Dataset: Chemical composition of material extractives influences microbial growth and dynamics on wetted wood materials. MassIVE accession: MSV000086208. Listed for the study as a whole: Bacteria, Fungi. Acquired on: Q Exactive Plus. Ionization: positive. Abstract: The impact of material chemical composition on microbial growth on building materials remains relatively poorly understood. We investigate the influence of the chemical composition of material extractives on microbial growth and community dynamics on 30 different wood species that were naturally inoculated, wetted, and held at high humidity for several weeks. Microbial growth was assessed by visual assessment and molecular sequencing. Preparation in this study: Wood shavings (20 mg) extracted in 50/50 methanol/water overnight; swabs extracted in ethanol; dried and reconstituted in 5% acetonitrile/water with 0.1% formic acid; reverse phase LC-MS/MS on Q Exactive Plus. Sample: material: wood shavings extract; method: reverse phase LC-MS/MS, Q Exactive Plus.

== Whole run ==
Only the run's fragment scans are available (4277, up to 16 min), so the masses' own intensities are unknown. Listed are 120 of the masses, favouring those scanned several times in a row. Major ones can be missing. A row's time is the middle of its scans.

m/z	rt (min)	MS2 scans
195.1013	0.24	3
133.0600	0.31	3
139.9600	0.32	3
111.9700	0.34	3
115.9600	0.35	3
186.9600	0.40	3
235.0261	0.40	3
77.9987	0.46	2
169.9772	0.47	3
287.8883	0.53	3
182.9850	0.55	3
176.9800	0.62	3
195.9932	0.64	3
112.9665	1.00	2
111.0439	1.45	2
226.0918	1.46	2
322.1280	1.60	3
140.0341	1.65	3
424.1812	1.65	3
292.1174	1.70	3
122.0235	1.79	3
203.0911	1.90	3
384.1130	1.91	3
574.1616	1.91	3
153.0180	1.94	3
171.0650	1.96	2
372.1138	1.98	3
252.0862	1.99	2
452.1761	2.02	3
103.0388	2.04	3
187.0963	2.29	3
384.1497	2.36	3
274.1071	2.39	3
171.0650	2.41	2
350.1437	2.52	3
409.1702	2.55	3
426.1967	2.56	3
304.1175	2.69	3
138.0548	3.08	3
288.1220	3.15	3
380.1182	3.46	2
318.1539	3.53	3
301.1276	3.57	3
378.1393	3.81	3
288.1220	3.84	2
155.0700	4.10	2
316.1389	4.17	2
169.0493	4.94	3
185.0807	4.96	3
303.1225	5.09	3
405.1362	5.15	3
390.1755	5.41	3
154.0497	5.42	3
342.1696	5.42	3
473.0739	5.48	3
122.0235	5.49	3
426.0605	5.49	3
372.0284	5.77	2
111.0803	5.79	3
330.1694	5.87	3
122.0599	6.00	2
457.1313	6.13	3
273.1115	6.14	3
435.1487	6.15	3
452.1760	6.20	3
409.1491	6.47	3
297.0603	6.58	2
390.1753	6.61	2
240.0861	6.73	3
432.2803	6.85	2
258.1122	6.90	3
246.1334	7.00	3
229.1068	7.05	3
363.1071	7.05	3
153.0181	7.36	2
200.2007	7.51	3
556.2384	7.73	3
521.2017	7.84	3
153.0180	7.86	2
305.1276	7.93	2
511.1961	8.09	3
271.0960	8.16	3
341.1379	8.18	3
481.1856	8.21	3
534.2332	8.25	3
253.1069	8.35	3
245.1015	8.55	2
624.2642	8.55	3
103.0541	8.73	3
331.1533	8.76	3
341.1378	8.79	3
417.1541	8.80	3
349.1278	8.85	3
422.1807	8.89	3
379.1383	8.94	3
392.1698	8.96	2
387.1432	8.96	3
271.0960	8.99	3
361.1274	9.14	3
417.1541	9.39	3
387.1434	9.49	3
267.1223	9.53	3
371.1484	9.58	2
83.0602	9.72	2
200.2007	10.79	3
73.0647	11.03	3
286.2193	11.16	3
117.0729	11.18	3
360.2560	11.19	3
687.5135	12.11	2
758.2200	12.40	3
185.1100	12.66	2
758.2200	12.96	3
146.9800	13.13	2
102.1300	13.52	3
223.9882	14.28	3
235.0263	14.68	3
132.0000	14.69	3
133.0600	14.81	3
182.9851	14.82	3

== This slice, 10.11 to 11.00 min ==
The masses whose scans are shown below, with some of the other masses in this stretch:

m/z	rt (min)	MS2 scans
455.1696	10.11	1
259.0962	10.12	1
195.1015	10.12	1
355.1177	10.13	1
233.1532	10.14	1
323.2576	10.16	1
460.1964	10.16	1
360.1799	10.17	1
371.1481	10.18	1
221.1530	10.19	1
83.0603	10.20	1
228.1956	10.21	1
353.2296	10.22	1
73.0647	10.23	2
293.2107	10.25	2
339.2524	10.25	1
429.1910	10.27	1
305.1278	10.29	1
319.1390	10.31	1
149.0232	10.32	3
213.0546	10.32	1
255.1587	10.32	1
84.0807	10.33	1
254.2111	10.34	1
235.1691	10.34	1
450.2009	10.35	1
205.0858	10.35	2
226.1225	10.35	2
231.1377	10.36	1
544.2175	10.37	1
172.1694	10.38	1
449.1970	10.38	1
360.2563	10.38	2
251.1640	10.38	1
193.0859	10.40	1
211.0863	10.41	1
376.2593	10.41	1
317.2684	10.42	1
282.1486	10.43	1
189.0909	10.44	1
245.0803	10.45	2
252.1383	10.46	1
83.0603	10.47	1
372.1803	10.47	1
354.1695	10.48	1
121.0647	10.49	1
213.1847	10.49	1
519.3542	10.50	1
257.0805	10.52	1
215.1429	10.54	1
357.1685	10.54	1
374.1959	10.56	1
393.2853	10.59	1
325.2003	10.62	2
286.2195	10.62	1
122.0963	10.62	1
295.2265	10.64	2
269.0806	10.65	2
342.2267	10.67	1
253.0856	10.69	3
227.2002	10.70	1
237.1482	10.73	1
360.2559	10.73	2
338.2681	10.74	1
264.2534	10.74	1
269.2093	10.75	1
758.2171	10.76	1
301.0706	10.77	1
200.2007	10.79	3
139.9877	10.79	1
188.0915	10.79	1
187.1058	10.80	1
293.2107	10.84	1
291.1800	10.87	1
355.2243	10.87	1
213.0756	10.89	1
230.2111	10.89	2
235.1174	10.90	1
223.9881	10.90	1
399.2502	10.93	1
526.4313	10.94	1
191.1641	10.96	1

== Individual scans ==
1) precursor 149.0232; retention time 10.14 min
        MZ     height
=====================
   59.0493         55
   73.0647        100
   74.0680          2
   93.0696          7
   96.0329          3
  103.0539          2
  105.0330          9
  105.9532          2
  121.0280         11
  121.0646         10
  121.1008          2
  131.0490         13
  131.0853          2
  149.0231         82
Tentative composition C8H5O3+. A better scan would help confirm this. Some main peaks are unassigned, so the spectrum may be mixed.

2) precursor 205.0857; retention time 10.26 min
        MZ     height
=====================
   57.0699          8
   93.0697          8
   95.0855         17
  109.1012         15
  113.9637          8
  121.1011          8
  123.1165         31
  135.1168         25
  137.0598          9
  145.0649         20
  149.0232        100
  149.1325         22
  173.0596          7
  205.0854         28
Composition C12H13O3+; not identified further. Estimated probability 0.97.
Possible structures for C12H14O4 [M+H-H2O]+ (probability):
Monobutyl phthalate, CCCCOC(=O)c1ccccc1C(=O)O (0.10)
something else (0.90)
Annotated peaks:
57.0699 C4H9+
93.0697 C7H9+
121.1011 C9H13+ (C3O3 lost)
137.0598 C8H9O2+ (C4H4O lost)
145.0649 C10H9O+ (C2H4O2 lost)
149.0232 C8H5O3+ (C4H8 lost)
173.0596 C11H9O2+ (CH4O lost)
205.0854 C12H13O3+ (precursor)

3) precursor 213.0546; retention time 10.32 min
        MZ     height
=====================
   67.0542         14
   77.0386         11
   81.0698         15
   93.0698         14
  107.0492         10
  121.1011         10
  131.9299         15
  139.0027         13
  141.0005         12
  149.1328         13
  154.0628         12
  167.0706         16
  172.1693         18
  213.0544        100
Tentative composition C13H9O3+. This spectrum alone may not be enough to confirm it.

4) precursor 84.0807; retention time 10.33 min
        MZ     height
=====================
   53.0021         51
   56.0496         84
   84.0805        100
Composition C5H10N+; not identified further. Estimated probability 1.00.
Possible structures for C5H11NO [M+H-H2O]+ (probability):
Isovaleramide, CC(C)CC(N)=O (0.20)
N-Butylformamide, CCCCNC=O (0.05)
something else (0.75)
Annotated peaks:
56.0496 C3H6N+ (C2H4 lost)
84.0805 C5H10N+ (precursor)

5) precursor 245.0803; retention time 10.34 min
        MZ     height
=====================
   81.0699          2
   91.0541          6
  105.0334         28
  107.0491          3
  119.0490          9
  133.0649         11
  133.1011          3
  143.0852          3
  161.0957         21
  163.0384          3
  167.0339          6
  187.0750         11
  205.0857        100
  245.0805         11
Ion C14H13O4+, likely [M+H]+ of C14H12O4; structure open. Estimated probability 0.80.
Annotated peaks:
91.0541 C7H7+
105.0334 C7H5O+
119.0490 C8H7O+
133.0649 C9H9O+
161.0957 C11H13O+ (C3O3 lost)
167.0339 C8H7O4+ (C6H6 lost)
187.0750 C12H11O2+ (C2H2O2 lost)
245.0805 C14H13O4+ (precursor)

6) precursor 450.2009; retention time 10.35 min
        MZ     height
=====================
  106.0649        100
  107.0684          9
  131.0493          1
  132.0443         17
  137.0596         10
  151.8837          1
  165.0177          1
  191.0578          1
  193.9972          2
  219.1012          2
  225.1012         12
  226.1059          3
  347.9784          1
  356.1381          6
Tentative composition C28H25N4O2+. What was isolated is the M+1 isotope of that ion. Estimated probability 0.74.

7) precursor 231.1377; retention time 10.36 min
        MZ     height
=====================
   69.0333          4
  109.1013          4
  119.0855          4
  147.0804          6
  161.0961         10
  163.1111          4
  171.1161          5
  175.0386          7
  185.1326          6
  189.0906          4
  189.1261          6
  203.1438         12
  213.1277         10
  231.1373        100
Composition C15H19O2+; not identified further. Estimated probability 0.99.
Annotated peaks:
69.0333 C4H5O+
109.1013 C8H13+
119.0855 C9H11+
147.0804 C10H11O+ (C5H8O lost)
161.0961 C11H13O+ (C4H6O lost)
163.1111 C11H15O+ (C4H4O lost)
171.1161 C13H15+ (C2H4O2 lost)
185.1326 C14H17+ (CH2O2 lost)
189.0906 C12H13O2+ (C3H6 lost)
213.1277 C15H17O+ (H2O lost)
231.1373 C15H19O2+ (precursor)

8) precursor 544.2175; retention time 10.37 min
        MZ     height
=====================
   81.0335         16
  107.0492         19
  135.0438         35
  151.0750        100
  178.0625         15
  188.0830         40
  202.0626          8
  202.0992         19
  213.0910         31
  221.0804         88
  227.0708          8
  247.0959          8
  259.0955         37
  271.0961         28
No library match. No formula scored well. Small ions: 107.0492 C7H7O+, 81.0335 C5H5O+.

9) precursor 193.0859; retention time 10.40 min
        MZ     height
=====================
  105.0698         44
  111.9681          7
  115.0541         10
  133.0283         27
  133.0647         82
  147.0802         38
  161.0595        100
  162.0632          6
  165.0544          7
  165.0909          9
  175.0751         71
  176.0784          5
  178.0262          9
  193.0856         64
Composition C11H13O3+; not identified further. Estimated probability 1.00.
Annotated peaks:
105.0698 C8H9+ (C3H4O3 lost)
115.0541 C9H7+ (C2H6O3 lost)
133.0283 C8H5O2+ (C3H8O lost)
133.0647 C9H9O+ (C2H4O2 lost)
147.0802 C10H11O+ (CH2O2 lost)
161.0595 C10H9O2+ (CH4O lost)
165.0544 C9H9O3+ (C2H4 lost)
165.0909 C10H13O2+ (CO lost)
175.0751 C11H11O2+ (H2O lost)
193.0856 C11H13O3+ (precursor)

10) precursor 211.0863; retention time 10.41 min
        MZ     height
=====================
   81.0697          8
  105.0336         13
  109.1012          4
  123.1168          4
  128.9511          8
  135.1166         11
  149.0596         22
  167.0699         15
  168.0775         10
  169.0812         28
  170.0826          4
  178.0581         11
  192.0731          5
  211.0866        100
Tentative composition C13H11N2O+. This spectrum alone may not be enough to confirm it.

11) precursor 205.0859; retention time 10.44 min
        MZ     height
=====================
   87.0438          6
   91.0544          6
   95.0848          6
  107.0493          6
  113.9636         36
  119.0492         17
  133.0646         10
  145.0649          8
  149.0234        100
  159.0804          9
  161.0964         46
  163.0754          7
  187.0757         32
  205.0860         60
Composition C12H13O3+; not identified further. Estimated probability 1.00.
Possible structures (probability):
2-prop-1-en-2-yl-2,3-dihydro-1-benzofuran-5-carboxylic acid, C=C(C)C1Cc2cc(C(=O)O)ccc2O1 as [M+H]+ (0.20)
2,2-Dimethyl-2H-chromene-6-carboxylic acid, CC1(C)C=Cc2cc(C(=O)O)ccc2O1 as [M+H]+ (0.07)
5-Hydroxy-3-butylidene-phthalide, CCCC=C1OC(=O)c2ccc(O)cc21 as [M+H]+ (0.04)
C=C(C)CC(O)c1cc(C(=O)O)ccc1O as [M+H-H2O]+ (0.03)
something else (0.66)
Annotated peaks:
87.0438 C4H7O2+
91.0544 C7H7+
107.0493 C7H7O+ (C5H6O2 lost)
119.0492 C8H7O+ (C4H6O2 lost)
133.0646 C9H9O+ (C3H4O2 lost)
145.0649 C10H9O+ (C2H4O2 lost)
149.0234 C8H5O3+ (C4H8 lost)
159.0804 C11H11O+ (CH2O2 lost)
161.0964 C11H13O+ (CO2 lost)
163.0754 C10H11O2+ (C2H2O lost)
187.0757 C12H11O2+ (H2O lost)
205.0860 C12H13O3+ (precursor)

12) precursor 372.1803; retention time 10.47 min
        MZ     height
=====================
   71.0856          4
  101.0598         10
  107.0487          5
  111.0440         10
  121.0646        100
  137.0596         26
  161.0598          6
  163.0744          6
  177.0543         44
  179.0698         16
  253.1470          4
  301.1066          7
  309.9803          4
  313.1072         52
Tentative composition C21H26NO5+. Estimated probability 0.80.
Annotated peaks:
71.0856 C5H11+
101.0598 C5H9O2+
107.0487 C7H7O+
111.0440 C6H7O2+
121.0646 C8H9O+
137.0596 C8H9O2+
161.0598 C10H9O2+
163.0744 C10H11O2+
177.0543 C10H9O3+
179.0698 C10H11O3+
301.1066 C17H17O5+ (C4H9N lost)
313.1072 C18H17O5+ (C3H9N lost)

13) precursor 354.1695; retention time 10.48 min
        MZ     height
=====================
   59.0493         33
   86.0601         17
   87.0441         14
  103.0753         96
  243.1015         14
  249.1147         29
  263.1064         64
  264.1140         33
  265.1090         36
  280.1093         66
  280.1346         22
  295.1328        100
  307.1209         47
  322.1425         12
Composition C21H24NO4+; not identified further. Estimated probability 1.00.
Annotated peaks:
59.0493 C3H7O+
86.0601 C4H8NO+
87.0441 C4H7O2+
103.0753 C5H11O2+
243.1015 C15H15O3+
249.1147 C17H15NO+•
263.1064 C18H15O2+ (C3H9NO2 lost)
264.1140 C18H16O2+•
265.1090 C17H15NO2+•
280.1093 C18H16O3+•
295.1328 C19H19O3+ (C2H5NO lost)
307.1209 C19H17NO3+•
322.1425 C20H20NO3+ (CH4O lost)

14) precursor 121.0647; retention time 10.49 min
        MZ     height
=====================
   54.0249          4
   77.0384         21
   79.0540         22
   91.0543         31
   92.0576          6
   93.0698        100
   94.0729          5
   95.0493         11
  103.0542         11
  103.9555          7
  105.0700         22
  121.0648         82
Composition C8H9O+; not identified further. Estimated probability 1.00.
Annotated peaks:
77.0384 C6H5+ (C2H4O lost)
79.0540 C6H7+ (C2H2O lost)
91.0543 C7H7+ (CH2O lost)
93.0698 C7H9+ (CO lost)
95.0493 C6H7O+ (C2H2 lost)
103.0542 C8H7+ (H2O lost)
121.0648 C8H9O+ (precursor)

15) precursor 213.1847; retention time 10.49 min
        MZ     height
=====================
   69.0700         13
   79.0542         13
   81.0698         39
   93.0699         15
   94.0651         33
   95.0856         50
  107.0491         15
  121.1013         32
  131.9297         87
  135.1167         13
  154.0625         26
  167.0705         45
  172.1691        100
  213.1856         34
Ion C13H25O2+, likely [M+H]+ of C13H24O2; structure open. Some main peaks are unassigned, so the spectrum may be mixed.

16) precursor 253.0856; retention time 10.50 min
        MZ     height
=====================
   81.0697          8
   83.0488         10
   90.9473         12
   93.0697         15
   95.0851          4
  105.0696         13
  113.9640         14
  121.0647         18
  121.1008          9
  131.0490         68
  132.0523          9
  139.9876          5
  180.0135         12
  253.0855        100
Composition C16H13O3+; not identified further. Estimated probability 0.95.
Annotated peaks:
83.0488 C5H7O+
105.0696 C8H9+
121.0647 C8H9O+
131.0490 C9H7O+
253.0855 C16H13O3+ (precursor)

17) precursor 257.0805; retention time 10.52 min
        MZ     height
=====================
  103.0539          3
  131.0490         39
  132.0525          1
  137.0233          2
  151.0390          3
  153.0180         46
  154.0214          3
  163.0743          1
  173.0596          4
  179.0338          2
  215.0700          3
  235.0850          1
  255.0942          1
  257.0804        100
[M+H]+ of Pinocembrin (C15H12O4); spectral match. O=C1CC(c2ccccc2)Oc2cc(O)cc(O)c21.
Annotated peaks:
103.0539 C8H7+
131.0490 C9H7O+
151.0390 C8H7O3+
153.0180 C7H5O4+
173.0596 C11H9O2+ (C4H4O2 lost)
179.0338 C9H7O4+ (C6H6 lost)
215.0700 C13H11O3+ (C2H2O lost)
257.0804 C15H13O4+ (precursor)

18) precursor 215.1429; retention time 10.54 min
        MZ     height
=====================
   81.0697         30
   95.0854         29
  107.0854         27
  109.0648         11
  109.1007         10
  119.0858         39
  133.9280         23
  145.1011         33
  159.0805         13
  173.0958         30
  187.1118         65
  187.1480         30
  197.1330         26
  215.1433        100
Composition C15H19O+; not identified further. Estimated probability 1.00.
Annotated peaks:
81.0697 C6H9+
95.0854 C7H11+
107.0854 C8H11+
109.0648 C7H9O+
109.1007 C8H13+
119.0858 C9H11+ (C6H8O lost)
145.1011 C11H13+ (C4H6O lost)
159.0805 C11H11O+ (C4H8 lost)
173.0958 C12H13O+ (C3H6 lost)
187.1118 C13H15O+ (C2H4 lost)
187.1480 C14H19+ (CO lost)
197.1330 C15H17+ (H2O lost)
215.1433 C15H19O+ (precursor)

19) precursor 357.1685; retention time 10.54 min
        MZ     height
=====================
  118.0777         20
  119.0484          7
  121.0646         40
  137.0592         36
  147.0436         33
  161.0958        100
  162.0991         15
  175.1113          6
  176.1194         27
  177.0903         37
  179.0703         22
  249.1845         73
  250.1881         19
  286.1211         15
Ion C21H25O5+, likely [M+H]+ of C21H24O5; structure open. Estimated probability 0.70.
Annotated peaks:
118.0777 C9H10+•
119.0484 C8H7O+
121.0646 C8H9O+
137.0592 C8H9O2+
147.0436 C9H7O2+
161.0958 C11H13O+
175.1113 C12H15O+
176.1194 C12H16O+•
177.0903 C11H13O2+
179.0703 C10H11O3+

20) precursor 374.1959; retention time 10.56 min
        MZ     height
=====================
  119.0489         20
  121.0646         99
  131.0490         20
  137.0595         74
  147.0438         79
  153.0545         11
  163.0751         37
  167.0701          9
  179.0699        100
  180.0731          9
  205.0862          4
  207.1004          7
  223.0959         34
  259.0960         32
Ion C21H28NO5+, likely [M+NH4]+ of C21H24O5; structure open. Estimated probability 0.99.
Possible structures for C21H24O5 [M+NH4]+ (probability):
COc1cccc(CCC(=O)C=CCCc2cc(O)c(O)c(OC)c2)c1 (in silico) (0.09)
Gingerenone A, COc1cc(CCC=CC(=O)CCc2ccc(O)c(OC)c2)ccc1O (0.05)
something else (0.86)
Annotated peaks:
119.0489 C8H7O+
121.0646 C8H9O+
131.0490 C9H7O+
137.0595 C8H9O2+
147.0438 C9H7O2+
153.0545 C8H9O3+
163.0751 C10H11O2+
167.0701 C9H11O3+
179.0699 C10H11O3+
207.1004 C12H15O3+
223.0959 C12H15O4+
259.0960 C15H15O4+

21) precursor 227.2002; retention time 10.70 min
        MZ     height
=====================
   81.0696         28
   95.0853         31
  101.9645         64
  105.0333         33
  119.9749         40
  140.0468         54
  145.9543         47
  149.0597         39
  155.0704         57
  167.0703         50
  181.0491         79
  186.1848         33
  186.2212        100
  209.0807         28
Tentative composition C14H27O2+. This spectrum alone may not be enough to confirm it. Some main peaks are unassigned, so the spectrum may be mixed.

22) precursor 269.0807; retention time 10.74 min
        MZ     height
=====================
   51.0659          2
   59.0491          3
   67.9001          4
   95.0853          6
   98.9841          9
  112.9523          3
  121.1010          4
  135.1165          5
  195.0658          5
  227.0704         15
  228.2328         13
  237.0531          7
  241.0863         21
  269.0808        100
Composition C16H13O4+; not identified further.

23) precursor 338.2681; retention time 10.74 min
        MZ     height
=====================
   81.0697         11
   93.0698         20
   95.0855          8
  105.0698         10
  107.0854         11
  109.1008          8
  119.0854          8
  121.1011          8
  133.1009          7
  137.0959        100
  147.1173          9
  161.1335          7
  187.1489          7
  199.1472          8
Ion C20H36NO3+, likely [M+NH4]+ of C20H32O3; structure open. Estimated probability 0.79.
Annotated peaks:
81.0697 C6H9+
93.0698 C7H9+
95.0855 C7H11+
105.0698 C8H9+
107.0854 C8H11+
109.1008 C8H13+
119.0854 C9H11+
121.1011 C9H13+
133.1009 C10H13+
137.0959 C9H13O+
147.1173 C11H15+

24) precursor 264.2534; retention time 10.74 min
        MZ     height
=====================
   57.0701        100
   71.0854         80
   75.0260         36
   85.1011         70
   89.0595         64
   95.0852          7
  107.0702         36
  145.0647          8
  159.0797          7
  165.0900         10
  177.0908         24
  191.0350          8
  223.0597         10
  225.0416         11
Ion C14H34NO3+, likely [M+NH4]+ of C14H30O3; structure open. Estimated probability 0.92.
Possible structures for C14H30O3 [M+NH4]+ (probability):
2-(2-decoxyethoxy)ethanol, CCCCCCCCCCOCCOCCO (0.13)
2-[2-(7-methylnonoxy)ethoxy]ethanol, CCC(C)CCCCCCOCCOCCO (0.10)
2-[2-(8-methylnonoxy)ethoxy]ethanol, CC(C)CCCCCCCOCCOCCO (0.05)
2-[2-(3-methylnonoxy)ethoxy]ethanol, CCCCCCC(C)CCOCCOCCO (0.03)
CC(C)CCCC(C)CCOCCOCCO (in silico) (0.03)
something else (0.66)
Annotated peaks:
57.0701 C4H9+
71.0854 C5H11+
85.1011 C6H13+
95.0852 C7H11+
107.0702 C4H11O3+

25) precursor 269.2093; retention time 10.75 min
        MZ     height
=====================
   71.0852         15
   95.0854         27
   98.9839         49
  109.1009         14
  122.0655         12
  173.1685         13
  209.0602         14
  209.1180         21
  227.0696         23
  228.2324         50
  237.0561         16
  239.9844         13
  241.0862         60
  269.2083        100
Elutes with scan 24, and together they fit one molecule, C14H30O3, as [M+NH4]+ there and [M+Na]+ here. The ion is then C14H30NaO3+.

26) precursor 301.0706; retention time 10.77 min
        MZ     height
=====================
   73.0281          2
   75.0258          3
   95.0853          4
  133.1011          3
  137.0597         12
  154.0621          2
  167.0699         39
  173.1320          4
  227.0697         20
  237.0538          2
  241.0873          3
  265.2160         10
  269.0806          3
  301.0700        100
Composition C16H13O6+; not identified further.

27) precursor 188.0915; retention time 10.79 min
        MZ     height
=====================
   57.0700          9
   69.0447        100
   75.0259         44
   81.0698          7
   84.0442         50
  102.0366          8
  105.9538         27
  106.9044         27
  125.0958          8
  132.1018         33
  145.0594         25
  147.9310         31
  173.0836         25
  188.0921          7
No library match. No formula scored well. Small ions: 132.1018 C6H14NO2+, 125.0958 C8H13O+, 84.0442 C4H6NO+, 81.0698 C6H9+, 69.0447 C3H5N2+, 57.0700 C4H9+. Possible markers: 84.0442 (glutamate or glutamine fragment).

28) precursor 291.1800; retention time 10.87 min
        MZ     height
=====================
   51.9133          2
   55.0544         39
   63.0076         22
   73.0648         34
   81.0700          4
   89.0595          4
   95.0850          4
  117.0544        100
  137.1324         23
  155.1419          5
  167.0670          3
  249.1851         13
Ion C14H27O6+, likely [M+H]+ of C14H26O6; structure open. Estimated probability 0.93.
Possible structures for C14H26O6 [M+H]+ (probability):
CC(OC(=O)OC(C)(C)C)C(C)OC(=O)OC(C)(C)C (0.08)
CC(C)COC(=O)OC(C)C(C)OC(=O)OCC(C)C (0.04)
butan-2-yl 3-butan-2-yloxycarbonyloxybutan-2-yl carbonate, CCC(C)OC(=O)OC(C)C(C)OC(=O)OC(C)CC (0.04)
something else (0.84)
Annotated peaks:
55.0544 C4H7+
63.0076 CH3O3+
73.0648 C4H9O+
89.0595 C4H9O2+
95.0850 C7H11+
117.0544 C5H9O3+
137.1324 C10H17+
155.1419 C10H19O+

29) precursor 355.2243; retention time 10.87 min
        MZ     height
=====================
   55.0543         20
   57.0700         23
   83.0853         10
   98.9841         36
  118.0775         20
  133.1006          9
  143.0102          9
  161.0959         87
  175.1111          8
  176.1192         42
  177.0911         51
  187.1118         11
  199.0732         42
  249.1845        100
Ion C16H36O6P+, likely [M+H]+ of C16H35O6P; structure open. Estimated probability 0.88.
Possible structures for C16H35O6P [M+H]+ (probability):
CCCCOCCOP(=O)(OCCCC)OCCOCCCC (in silico) (0.16)
something else (0.84)
Annotated peaks:
55.0543 C4H7+
57.0700 C4H9+
83.0853 C6H11+
98.9841 H4O4P+
118.0775 C9H10+•
133.1006 C10H13+
143.0102 C2H8O5P+
161.0959 C11H13O+
175.1111 C12H15O+
176.1192 C12H16O+•
177.0911 C11H13O2+
187.1118 C13H15O+
199.0732 C6H16O5P+
249.1845 C16H25O2+

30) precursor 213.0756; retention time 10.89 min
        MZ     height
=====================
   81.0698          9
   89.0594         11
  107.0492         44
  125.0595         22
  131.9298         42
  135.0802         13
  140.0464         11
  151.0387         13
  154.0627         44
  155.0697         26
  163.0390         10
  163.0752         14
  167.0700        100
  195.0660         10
Tentatively Danielone, COc1cc(C(=O)CO)cc(OC)c1O (C10H12O5, [M+H]+). Estimated probability 0.66.
Possible structures for C10H12O5 [M+H]+ (probability):
Danielone, COc1cc(C(=O)CO)cc(OC)c1O (0.66)
something else (0.34)
Annotated peaks:
81.0698 C6H9+
89.0594 C4H9O2+
107.0492 C7H7O+
125.0595 C7H9O2+ (C3H4O3 lost)
135.0802 C9H11O+ (CH2O4 lost)
140.0464 C7H8O3+•
151.0387 C8H7O3+ (C2H6O2 lost)
154.0627 C8H10O3+•
155.0697 C8H11O3+ (C2H2O2 lost)
163.0390 C9H7O3+
167.0700 C9H11O3+ (CH2O2 lost)

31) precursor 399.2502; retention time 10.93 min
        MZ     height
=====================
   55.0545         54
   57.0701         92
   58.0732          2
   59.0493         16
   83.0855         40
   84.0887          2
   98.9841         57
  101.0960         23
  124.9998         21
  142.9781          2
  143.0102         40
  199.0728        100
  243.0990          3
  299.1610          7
C18H39O7P, seen as [M+H]+. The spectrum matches Tri(butoxyethyl)phosphate, C(CCC)OCCOP(=O)(OCCOCCCC)OCCOCCCC (MSI level 2).
Annotated peaks:
55.0545 C4H7+
57.0701 C4H9+
59.0493 C3H7O+
83.0855 C6H11+
98.9841 H4O4P+
101.0960 C6H13O+
124.9998 C2H6O4P+
143.0102 C2H8O5P+
199.0728 C6H16O5P+
243.0990 C8H20O6P+
299.1610 C12H28O6P+

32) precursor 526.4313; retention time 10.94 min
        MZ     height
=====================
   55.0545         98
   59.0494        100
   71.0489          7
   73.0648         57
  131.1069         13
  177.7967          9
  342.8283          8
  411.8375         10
Tentative composition C27H60NO8+. Estimated probability 0.51.
Annotated peaks:
55.0545 C4H7+
59.0494 C3H7O+
71.0489 C4H7O+
73.0648 C4H9O+
131.1069 C7H15O2+

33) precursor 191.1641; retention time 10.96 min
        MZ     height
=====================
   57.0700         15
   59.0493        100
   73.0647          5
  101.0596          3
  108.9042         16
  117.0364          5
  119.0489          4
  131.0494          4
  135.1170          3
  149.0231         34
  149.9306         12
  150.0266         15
Ion C10H23O3+, likely [M+H]+ of C10H22O3; structure open. Estimated probability 0.97.
Possible structures for C10H22O3 [M+H]+ (probability):
1-(1-butoxypropan-2-yloxy)propan-2-ol, CCCCOCC(C)OCC(C)O (0.17)
3-(3-butoxypropoxy)propan-1-ol, CCCCOCCCOCCCO (in silico) (0.03)
something else (0.80)
Annotated peaks:
57.0700 C4H9+
59.0493 C3H7O+
73.0647 C4H9O+

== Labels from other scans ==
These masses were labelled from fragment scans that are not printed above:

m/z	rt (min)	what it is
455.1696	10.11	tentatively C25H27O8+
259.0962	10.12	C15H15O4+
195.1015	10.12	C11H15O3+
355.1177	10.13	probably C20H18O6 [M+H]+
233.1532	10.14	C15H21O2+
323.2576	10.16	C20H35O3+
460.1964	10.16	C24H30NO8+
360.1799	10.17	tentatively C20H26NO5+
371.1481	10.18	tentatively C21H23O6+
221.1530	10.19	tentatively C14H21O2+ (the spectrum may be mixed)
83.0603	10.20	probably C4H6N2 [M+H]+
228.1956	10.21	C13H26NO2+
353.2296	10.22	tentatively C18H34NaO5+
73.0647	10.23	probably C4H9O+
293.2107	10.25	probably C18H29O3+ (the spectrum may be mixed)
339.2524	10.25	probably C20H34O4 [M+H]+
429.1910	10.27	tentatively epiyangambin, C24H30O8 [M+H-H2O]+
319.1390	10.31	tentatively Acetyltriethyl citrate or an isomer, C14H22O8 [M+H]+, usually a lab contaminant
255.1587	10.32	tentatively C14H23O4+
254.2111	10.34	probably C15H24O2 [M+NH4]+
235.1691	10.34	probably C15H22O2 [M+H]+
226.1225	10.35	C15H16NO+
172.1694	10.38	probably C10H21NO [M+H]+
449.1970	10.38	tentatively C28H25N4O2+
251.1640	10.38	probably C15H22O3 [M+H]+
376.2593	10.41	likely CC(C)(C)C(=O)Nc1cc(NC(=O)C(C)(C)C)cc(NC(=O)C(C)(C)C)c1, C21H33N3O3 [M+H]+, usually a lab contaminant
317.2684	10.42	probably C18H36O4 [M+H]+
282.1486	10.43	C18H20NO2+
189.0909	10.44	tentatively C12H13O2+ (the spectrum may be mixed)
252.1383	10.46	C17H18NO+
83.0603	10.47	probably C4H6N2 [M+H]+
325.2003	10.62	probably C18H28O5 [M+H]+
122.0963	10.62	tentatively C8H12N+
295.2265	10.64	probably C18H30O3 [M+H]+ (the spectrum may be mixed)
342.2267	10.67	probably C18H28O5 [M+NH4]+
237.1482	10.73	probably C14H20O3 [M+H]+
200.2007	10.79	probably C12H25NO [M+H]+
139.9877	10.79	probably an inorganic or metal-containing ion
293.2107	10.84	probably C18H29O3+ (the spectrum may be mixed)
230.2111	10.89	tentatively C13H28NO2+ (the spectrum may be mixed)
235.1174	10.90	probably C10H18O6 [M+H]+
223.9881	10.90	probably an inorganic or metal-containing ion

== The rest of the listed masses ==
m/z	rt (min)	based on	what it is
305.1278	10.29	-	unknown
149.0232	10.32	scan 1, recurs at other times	tentatively C8H5O3+ (the spectrum may be mixed) (perhaps background, or a peak's tail)
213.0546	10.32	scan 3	tentatively C13H9O3+
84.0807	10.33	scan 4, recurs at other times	C5H10N+ (perhaps background, or a peak's tail)
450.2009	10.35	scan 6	perhaps an isotope peak of C28H25N4O2+
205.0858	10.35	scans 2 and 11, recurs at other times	C12H13O3+ (perhaps background, or a peak's tail)
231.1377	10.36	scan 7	C15H19O2+
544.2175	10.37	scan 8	unknown
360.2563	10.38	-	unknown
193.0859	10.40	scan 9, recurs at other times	C11H13O3+ (perhaps background, or a peak's tail)
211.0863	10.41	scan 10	tentatively C13H11N2O+
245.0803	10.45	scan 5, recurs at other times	probably C14H12O4 [M+H]+ (perhaps background, or a peak's tail)
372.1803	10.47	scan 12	tentatively C21H26NO5+
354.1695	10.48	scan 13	C21H24NO4+
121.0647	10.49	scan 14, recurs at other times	C8H9O+ (perhaps background, or a peak's tail)
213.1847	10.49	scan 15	probably C13H24O2 [M+H]+ (the spectrum may be mixed)
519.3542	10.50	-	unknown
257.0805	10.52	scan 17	putatively Pinocembrin, C15H12O4 [M+H]+
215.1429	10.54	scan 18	C15H19O+
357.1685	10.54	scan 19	probably C21H24O5 [M+H]+
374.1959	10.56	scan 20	probably C21H24O5 [M+NH4]+
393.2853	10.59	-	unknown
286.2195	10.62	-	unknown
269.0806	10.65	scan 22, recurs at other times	probably C16H13O4+ (perhaps background, or a peak's tail)
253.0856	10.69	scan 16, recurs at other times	C16H13O3+ (perhaps background, or a peak's tail)
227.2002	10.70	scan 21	tentatively C14H27O2+ (the spectrum may be mixed)
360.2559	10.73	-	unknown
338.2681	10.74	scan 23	probably C20H32O3 [M+NH4]+
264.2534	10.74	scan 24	probably C14H30O3 [M+NH4]+
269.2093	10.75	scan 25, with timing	probably [M+Na]+ of the molecule that gives 264.2534 (C14H30O3)
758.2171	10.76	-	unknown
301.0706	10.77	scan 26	probably C16H13O6+
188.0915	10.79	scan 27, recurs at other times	unknown (perhaps background, or a peak's tail)
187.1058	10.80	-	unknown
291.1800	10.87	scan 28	probably C14H26O6 [M+H]+
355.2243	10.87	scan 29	probably C16H35O6P [M+H]+
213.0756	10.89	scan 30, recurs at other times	tentatively Danielone, C10H12O5 [M+H]+ (perhaps background, or a peak's tail)
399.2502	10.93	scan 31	putatively Tri(butoxyethyl)phosphate, C18H39O7P [M+H]+, usually a lab contaminant
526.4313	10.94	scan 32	tentatively C27H60NO8+
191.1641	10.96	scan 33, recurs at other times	probably C10H22O3 [M+H]+ (perhaps background, or a peak's tail)

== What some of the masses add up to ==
- At 10.74 min, 2 masses probably come from one molecule, C14H30O3: 264.2534 [M+NH4]+ and 269.2093 [M+Na]+.